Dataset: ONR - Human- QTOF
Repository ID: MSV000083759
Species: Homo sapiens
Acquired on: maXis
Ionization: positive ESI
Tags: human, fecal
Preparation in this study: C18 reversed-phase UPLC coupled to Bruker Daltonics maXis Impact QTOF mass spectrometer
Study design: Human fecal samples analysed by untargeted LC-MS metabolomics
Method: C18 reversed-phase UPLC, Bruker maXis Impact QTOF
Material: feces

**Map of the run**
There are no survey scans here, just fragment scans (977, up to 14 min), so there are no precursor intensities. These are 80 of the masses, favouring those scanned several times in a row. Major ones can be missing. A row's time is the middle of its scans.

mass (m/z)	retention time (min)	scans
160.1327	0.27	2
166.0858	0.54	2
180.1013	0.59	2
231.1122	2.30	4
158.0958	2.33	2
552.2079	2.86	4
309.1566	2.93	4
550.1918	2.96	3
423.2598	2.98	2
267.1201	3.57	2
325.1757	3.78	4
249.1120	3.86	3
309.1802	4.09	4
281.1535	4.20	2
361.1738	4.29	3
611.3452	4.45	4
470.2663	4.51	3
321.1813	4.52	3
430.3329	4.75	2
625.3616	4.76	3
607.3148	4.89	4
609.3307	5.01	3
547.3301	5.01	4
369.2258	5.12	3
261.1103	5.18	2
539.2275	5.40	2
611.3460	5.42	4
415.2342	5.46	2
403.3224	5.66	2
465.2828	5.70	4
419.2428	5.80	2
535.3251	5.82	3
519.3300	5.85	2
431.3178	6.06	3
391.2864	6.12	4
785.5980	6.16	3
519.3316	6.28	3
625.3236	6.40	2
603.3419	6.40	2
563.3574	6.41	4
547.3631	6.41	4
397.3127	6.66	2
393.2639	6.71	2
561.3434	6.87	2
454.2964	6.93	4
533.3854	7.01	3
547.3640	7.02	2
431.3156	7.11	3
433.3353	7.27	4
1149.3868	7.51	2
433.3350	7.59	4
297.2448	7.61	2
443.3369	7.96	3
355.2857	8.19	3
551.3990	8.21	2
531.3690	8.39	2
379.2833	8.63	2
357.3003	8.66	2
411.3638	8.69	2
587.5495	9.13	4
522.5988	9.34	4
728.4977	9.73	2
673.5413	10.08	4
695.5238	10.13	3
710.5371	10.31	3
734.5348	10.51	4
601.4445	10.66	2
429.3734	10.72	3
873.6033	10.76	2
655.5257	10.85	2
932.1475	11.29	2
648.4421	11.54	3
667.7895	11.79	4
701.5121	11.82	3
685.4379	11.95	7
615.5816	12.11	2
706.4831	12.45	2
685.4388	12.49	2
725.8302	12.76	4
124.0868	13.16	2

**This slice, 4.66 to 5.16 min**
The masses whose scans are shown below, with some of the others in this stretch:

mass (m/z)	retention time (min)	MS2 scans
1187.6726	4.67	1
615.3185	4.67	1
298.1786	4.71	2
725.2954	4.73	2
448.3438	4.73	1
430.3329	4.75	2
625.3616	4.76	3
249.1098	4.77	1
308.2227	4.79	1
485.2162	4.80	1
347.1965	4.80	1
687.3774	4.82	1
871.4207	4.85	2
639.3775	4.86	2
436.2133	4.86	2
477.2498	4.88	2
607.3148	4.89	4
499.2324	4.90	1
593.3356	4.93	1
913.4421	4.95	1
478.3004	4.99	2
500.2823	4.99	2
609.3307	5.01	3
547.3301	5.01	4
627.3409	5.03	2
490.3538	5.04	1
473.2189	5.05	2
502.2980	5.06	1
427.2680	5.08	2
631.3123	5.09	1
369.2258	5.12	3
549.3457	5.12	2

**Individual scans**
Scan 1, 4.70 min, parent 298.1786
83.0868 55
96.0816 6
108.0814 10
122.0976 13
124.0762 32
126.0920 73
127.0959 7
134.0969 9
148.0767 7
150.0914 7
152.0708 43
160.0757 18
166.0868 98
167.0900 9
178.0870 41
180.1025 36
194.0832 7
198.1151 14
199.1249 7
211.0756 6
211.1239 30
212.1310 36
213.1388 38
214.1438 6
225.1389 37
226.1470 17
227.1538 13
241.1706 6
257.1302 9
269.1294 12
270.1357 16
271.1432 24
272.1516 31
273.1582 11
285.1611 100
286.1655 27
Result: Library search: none. Formula: undetermined. Small ions: 122.0976 C8H12N+, 96.0816 C6H10N+, 83.0868 C6H11+.

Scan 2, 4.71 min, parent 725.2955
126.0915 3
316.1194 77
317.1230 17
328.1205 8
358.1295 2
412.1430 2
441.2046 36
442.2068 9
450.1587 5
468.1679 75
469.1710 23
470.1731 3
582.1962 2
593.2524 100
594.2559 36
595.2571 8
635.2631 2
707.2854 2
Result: Best ion formula, uncertain: C37H45N2O13+. Estimated probability 0.65.
Peak assignments:
- 316.1194 C17H18NO5+
- 328.1205 C18H18NO5+
- 593.2524 C32H37N2O9+ (C5H8O4 lost)

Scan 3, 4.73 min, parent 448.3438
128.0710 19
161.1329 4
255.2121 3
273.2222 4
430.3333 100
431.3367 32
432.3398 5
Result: Ion formula C27H46NO4+; adduct and structure open. Estimated probability 1.00.
Peak assignments:
- 128.0710 C6H10NO2+
- 430.3333 C27H44NO3+ (H2O lost)

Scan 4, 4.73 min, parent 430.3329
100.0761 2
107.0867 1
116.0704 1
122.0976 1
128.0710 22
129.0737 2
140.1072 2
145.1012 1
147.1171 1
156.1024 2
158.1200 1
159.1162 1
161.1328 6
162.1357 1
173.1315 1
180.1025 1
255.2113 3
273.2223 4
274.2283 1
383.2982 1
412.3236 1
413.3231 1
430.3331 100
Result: C27H44NO3+; most likely C27H43NO3 as [M+H]+. No structure assigned. Estimated probability 0.87. Likely class: Steroids and steroid derivatives.
Peak assignments:
- 100.0761 C5H10NO+
- 128.0710 C6H10NO2+
- 140.1072 C8H14NO+
- 145.1012 C11H13+
- 147.1171 C11H15+
- 156.1024 C8H14NO2+
- 161.1328 C12H17+
- 255.2113 C19H27+ (C8H17NO3 lost)
- 273.2223 C19H29O+ (C8H15NO2 lost)
- 412.3236 C27H42NO2+ (H2O lost)
- 430.3331 C27H44NO3+ (precursor)

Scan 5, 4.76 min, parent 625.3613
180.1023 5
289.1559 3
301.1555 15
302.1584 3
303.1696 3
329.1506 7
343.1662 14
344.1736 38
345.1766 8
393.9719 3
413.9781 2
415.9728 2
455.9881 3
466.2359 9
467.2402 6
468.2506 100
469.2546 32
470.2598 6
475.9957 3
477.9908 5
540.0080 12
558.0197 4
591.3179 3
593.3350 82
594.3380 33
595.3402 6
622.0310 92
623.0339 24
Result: C34H49N4O7+; most likely C34H48N4O7 as [M+H]+. No structure assigned. Estimated probability 0.94. Likely class: Tetrapyrroles and derivatives.
Peak assignments:
- 180.1023 C10H14NO2+
- 301.1555 C17H21N2O3+
- 329.1506 C18H21N2O4+
- 467.2402 C28H35O6+ (C6H14N4O lost)
- 593.3350 C33H45N4O6+ (CH4O lost)

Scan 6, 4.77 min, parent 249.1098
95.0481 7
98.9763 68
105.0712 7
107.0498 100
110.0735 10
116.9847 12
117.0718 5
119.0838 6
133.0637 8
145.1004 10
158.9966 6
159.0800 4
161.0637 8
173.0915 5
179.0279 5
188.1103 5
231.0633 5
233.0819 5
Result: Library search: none. Candidate ion formulas, none certain: C10H21N2OS2+ 0.14.

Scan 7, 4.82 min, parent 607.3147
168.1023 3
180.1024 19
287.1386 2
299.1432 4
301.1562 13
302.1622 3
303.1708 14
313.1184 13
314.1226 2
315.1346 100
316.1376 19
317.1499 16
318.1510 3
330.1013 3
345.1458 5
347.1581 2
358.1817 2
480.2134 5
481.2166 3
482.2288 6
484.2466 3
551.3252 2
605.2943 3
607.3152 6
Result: C33H43N4O7+; most likely C33H42N4O7 as [M+H]+. No structure assigned. Estimated probability 0.82. Likely class: Tetrapyrroles and derivatives. This scan alone may not settle the call.
Peak assignments:
- 180.1024 C10H14NO2+
- 607.3152 C33H43N4O7+ (precursor)

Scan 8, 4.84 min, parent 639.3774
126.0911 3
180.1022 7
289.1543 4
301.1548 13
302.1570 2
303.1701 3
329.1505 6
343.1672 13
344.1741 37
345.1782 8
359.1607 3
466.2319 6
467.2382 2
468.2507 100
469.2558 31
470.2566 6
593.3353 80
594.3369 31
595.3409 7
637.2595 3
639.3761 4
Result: C35H51N4O7+; most likely C35H50N4O7 as [M+H]+. No structure assigned. Estimated probability 0.93.
Peak assignments:
- 180.1022 C10H14NO2+
- 329.1505 C18H21N2O4+
- 466.2319 C26H32N3O5+ (C9H19NO2 lost)
- 468.2507 C26H34N3O5+ (C9H17NO2 lost)
- 593.3353 C33H45N4O6+ (C2H6O lost)
- 639.3761 C35H51N4O7+ (precursor)

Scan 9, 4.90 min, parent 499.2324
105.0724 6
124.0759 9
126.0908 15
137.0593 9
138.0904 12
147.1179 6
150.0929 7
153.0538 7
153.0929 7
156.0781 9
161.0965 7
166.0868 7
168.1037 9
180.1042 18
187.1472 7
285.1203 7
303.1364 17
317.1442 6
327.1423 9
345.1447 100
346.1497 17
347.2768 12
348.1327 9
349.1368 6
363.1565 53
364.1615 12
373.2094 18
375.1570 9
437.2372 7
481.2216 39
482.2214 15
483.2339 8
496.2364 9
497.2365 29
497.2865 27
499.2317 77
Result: Ion formula C26H36NaO8+; adduct and structure open. Another ion of the same compound would help confirm this. Some main peaks are unassigned, so the spectrum may be mixed.

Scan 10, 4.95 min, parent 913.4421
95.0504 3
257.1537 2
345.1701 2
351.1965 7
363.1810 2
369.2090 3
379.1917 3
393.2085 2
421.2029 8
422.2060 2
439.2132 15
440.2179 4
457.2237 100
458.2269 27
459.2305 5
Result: Ion formula C52H65O14+; adduct and structure open. Estimated probability 0.96.
Peak assignments:
- 351.1965 C23H27O3+
- 421.2029 C26H29O5+
- 439.2132 C26H31O6+
- 457.2237 C26H33O7+

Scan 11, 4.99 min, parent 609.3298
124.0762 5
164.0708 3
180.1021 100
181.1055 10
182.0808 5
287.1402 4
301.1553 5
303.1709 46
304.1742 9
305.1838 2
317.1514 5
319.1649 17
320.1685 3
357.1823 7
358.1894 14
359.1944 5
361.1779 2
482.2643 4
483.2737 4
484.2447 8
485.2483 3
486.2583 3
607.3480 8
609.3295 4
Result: C33H45N4O7+; most likely C33H44N4O7 as [M+H]+. No structure assigned. Estimated probability 0.84. Likely class: Tetrapyrroles and derivatives.
Peak assignments:
- 124.0762 C7H10NO+
- 180.1021 C10H14NO2+
- 182.0808 C9H12NO3+
- 287.1402 C16H19N2O3+
- 301.1553 C17H21N2O3+
- 303.1709 C17H23N2O3+
- 609.3295 C33H45N4O7+ (precursor)

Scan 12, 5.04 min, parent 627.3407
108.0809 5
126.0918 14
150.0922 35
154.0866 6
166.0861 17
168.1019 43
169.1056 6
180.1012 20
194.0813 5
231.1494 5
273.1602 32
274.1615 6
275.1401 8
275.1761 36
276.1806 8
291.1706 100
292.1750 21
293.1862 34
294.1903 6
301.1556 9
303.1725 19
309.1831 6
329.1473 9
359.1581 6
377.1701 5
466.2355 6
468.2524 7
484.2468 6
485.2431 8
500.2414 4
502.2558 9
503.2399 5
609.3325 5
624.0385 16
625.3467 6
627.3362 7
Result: C33H47N4O8+; most likely C33H46N4O8 as [M+H]+. No structure assigned. Estimated probability 0.91. Likely class: Tetrapyrroles and derivatives.
Peak assignments:
- 108.0809 C7H10N+
- 126.0918 C7H12NO+
- 150.0922 C9H12NO+
- 154.0866 C8H12NO2+
- 166.0861 C9H12NO2+
- 168.1019 C9H14NO2+
- 194.0813 C10H12NO3+
- 231.1494 C14H19N2O+
- 273.1602 C16H21N2O2+
- 275.1401 C15H19N2O3+
- 275.1761 C16H23N2O2+
- 301.1556 C17H21N2O3+
- 609.3325 C33H45N4O7+ (H2O lost)
- 627.3362 C33H47N4O8+ (precursor)

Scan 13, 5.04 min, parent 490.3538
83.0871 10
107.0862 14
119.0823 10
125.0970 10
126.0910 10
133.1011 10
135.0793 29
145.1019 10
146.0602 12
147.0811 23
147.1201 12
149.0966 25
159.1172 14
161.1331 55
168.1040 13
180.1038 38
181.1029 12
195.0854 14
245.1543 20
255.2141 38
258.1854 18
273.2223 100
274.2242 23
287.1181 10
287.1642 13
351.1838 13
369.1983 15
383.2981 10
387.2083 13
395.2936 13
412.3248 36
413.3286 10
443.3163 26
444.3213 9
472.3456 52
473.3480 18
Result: Ion formula C29H48NO5+; adduct and structure open. Estimated probability 0.97. Likely class: Steroids and steroid derivatives.
Peak assignments:
- 83.0871 C6H11+
- 107.0862 C8H11+
- 125.0970 C8H13O+
- 126.0910 C7H12NO+
- 133.1011 C10H13+
- 135.0793 C9H11O+
- 145.1019 C11H13+
- 146.0602 C9H8NO+
- 147.0811 C10H11O+
- 149.0966 C10H13O+
- 159.1172 C12H15+
- 161.1331 C12H17+
- 168.1040 C9H14NO2+
- 180.1038 C10H14NO2+
- 181.1029 C14H13+
- 245.1543 C16H21O2+
- 255.2141 C19H27+
- 258.1854 C17H24NO+
- 273.2223 C19H29O+
- 287.1642 C18H23O3+
- 383.2981 C26H39O2+ (C3H9NO3 lost)
- 395.2936 C27H39O2+
- 412.3248 C27H42NO2+ (C2H6O3 lost)
- 443.3163 C28H43O4+ (CH5NO lost)
- 472.3456 C29H46NO4+ (H2O lost)

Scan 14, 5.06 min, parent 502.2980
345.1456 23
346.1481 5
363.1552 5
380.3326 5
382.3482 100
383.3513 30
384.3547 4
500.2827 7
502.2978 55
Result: Best ion formula, uncertain: C27H45NNaO4S+. Another ion of the same compound would help confirm this. Estimated probability 0.53.
Peak assignments:
- 380.3326 C25H43NNa+ (C2H2O4S lost)
- 382.3482 C25H45NNa+ (C2O4S lost)
- 502.2978 C27H45NNaO4S+ (precursor)

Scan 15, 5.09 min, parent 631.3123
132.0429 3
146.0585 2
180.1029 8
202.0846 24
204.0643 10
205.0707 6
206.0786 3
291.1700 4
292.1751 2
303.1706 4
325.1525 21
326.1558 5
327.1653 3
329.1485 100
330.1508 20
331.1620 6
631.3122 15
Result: Appears at about the same time as scan 11, and together they fit one molecule, C33H44N4O7, as [M+H]+ there and [M+Na]+ here. So this ion is probably C33H44N4NaO7+.
Possible structures for C33H44N4O7 [M+Na]+ (probability):
- CCC1=C(C)C(Cc2[nH]c(Cc3[nH]c(CC4NC(=O)C(C)=C4CCO)c(C)c3CCC(=O)O)c(CCC(=O)O)c2C)NC1=O: 0.25
- none of these: 0.75
Peak assignments:
- 180.1029 C10H14NO2+
- 631.3122 C33H44N4NaO7+ (precursor)

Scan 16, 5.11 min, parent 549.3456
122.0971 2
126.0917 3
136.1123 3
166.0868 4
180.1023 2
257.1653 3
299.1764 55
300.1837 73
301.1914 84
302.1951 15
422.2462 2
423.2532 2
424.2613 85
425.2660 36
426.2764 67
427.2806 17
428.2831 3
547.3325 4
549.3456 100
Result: C32H45N4O4+; most likely C32H44N4O4 as [M+H]+. No structure assigned. Estimated probability 0.96. Likely class: Tetrapyrroles and derivatives.
Peak assignments:
- 166.0868 C9H12NO2+
- 299.1764 C18H23N2O2+
- 549.3456 C32H45N4O4+ (precursor)

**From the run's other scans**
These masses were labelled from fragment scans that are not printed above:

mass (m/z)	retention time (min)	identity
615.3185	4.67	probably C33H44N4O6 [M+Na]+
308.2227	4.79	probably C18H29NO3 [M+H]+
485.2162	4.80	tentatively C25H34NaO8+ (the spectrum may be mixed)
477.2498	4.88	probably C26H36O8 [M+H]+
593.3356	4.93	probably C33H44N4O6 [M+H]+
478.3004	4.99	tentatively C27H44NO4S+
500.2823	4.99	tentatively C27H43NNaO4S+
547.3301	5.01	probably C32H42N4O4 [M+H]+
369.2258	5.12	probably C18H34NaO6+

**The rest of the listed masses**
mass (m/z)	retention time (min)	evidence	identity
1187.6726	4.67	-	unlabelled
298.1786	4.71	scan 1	unlabelled
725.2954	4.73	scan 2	tentatively C37H45N2O13+
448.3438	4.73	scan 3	C27H46NO4+
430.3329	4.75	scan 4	probably C27H43NO3 [M+H]+
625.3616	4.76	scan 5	probably C34H48N4O7 [M+H]+
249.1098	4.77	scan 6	unlabelled
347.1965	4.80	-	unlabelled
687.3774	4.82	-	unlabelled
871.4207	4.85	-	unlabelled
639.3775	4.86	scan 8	probably C35H50N4O7 [M+H]+
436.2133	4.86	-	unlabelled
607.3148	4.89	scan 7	probably C33H42N4O7 [M+H]+
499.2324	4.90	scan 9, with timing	probably [M+Na]+ of the molecule that gives 477.2498 (C26H36O8)
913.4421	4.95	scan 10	C52H65O14+
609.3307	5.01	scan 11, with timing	probably [M+H-H2O]+ of the molecule that gives 627.3409 (C33H46N4O8)
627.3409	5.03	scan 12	probably C33H46N4O8 [M+H]+
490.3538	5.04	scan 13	C29H48NO5+
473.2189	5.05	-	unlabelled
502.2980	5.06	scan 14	tentatively C27H45NNaO4S+
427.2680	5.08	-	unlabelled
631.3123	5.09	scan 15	tentatively C33H44N4NaO7+
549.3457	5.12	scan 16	probably C32H44N4O4 [M+H]+

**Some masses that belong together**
- At 4.88 min, 2 masses probably come from one molecule, C26H36O8: 477.2498 [M+H]+ and 499.2324 [M+Na]+.
- At 5.03 min, 2 masses probably come from one molecule, C33H46N4O8: 627.3409 [M+H]+ and 609.3307 [M+H-H2O]+.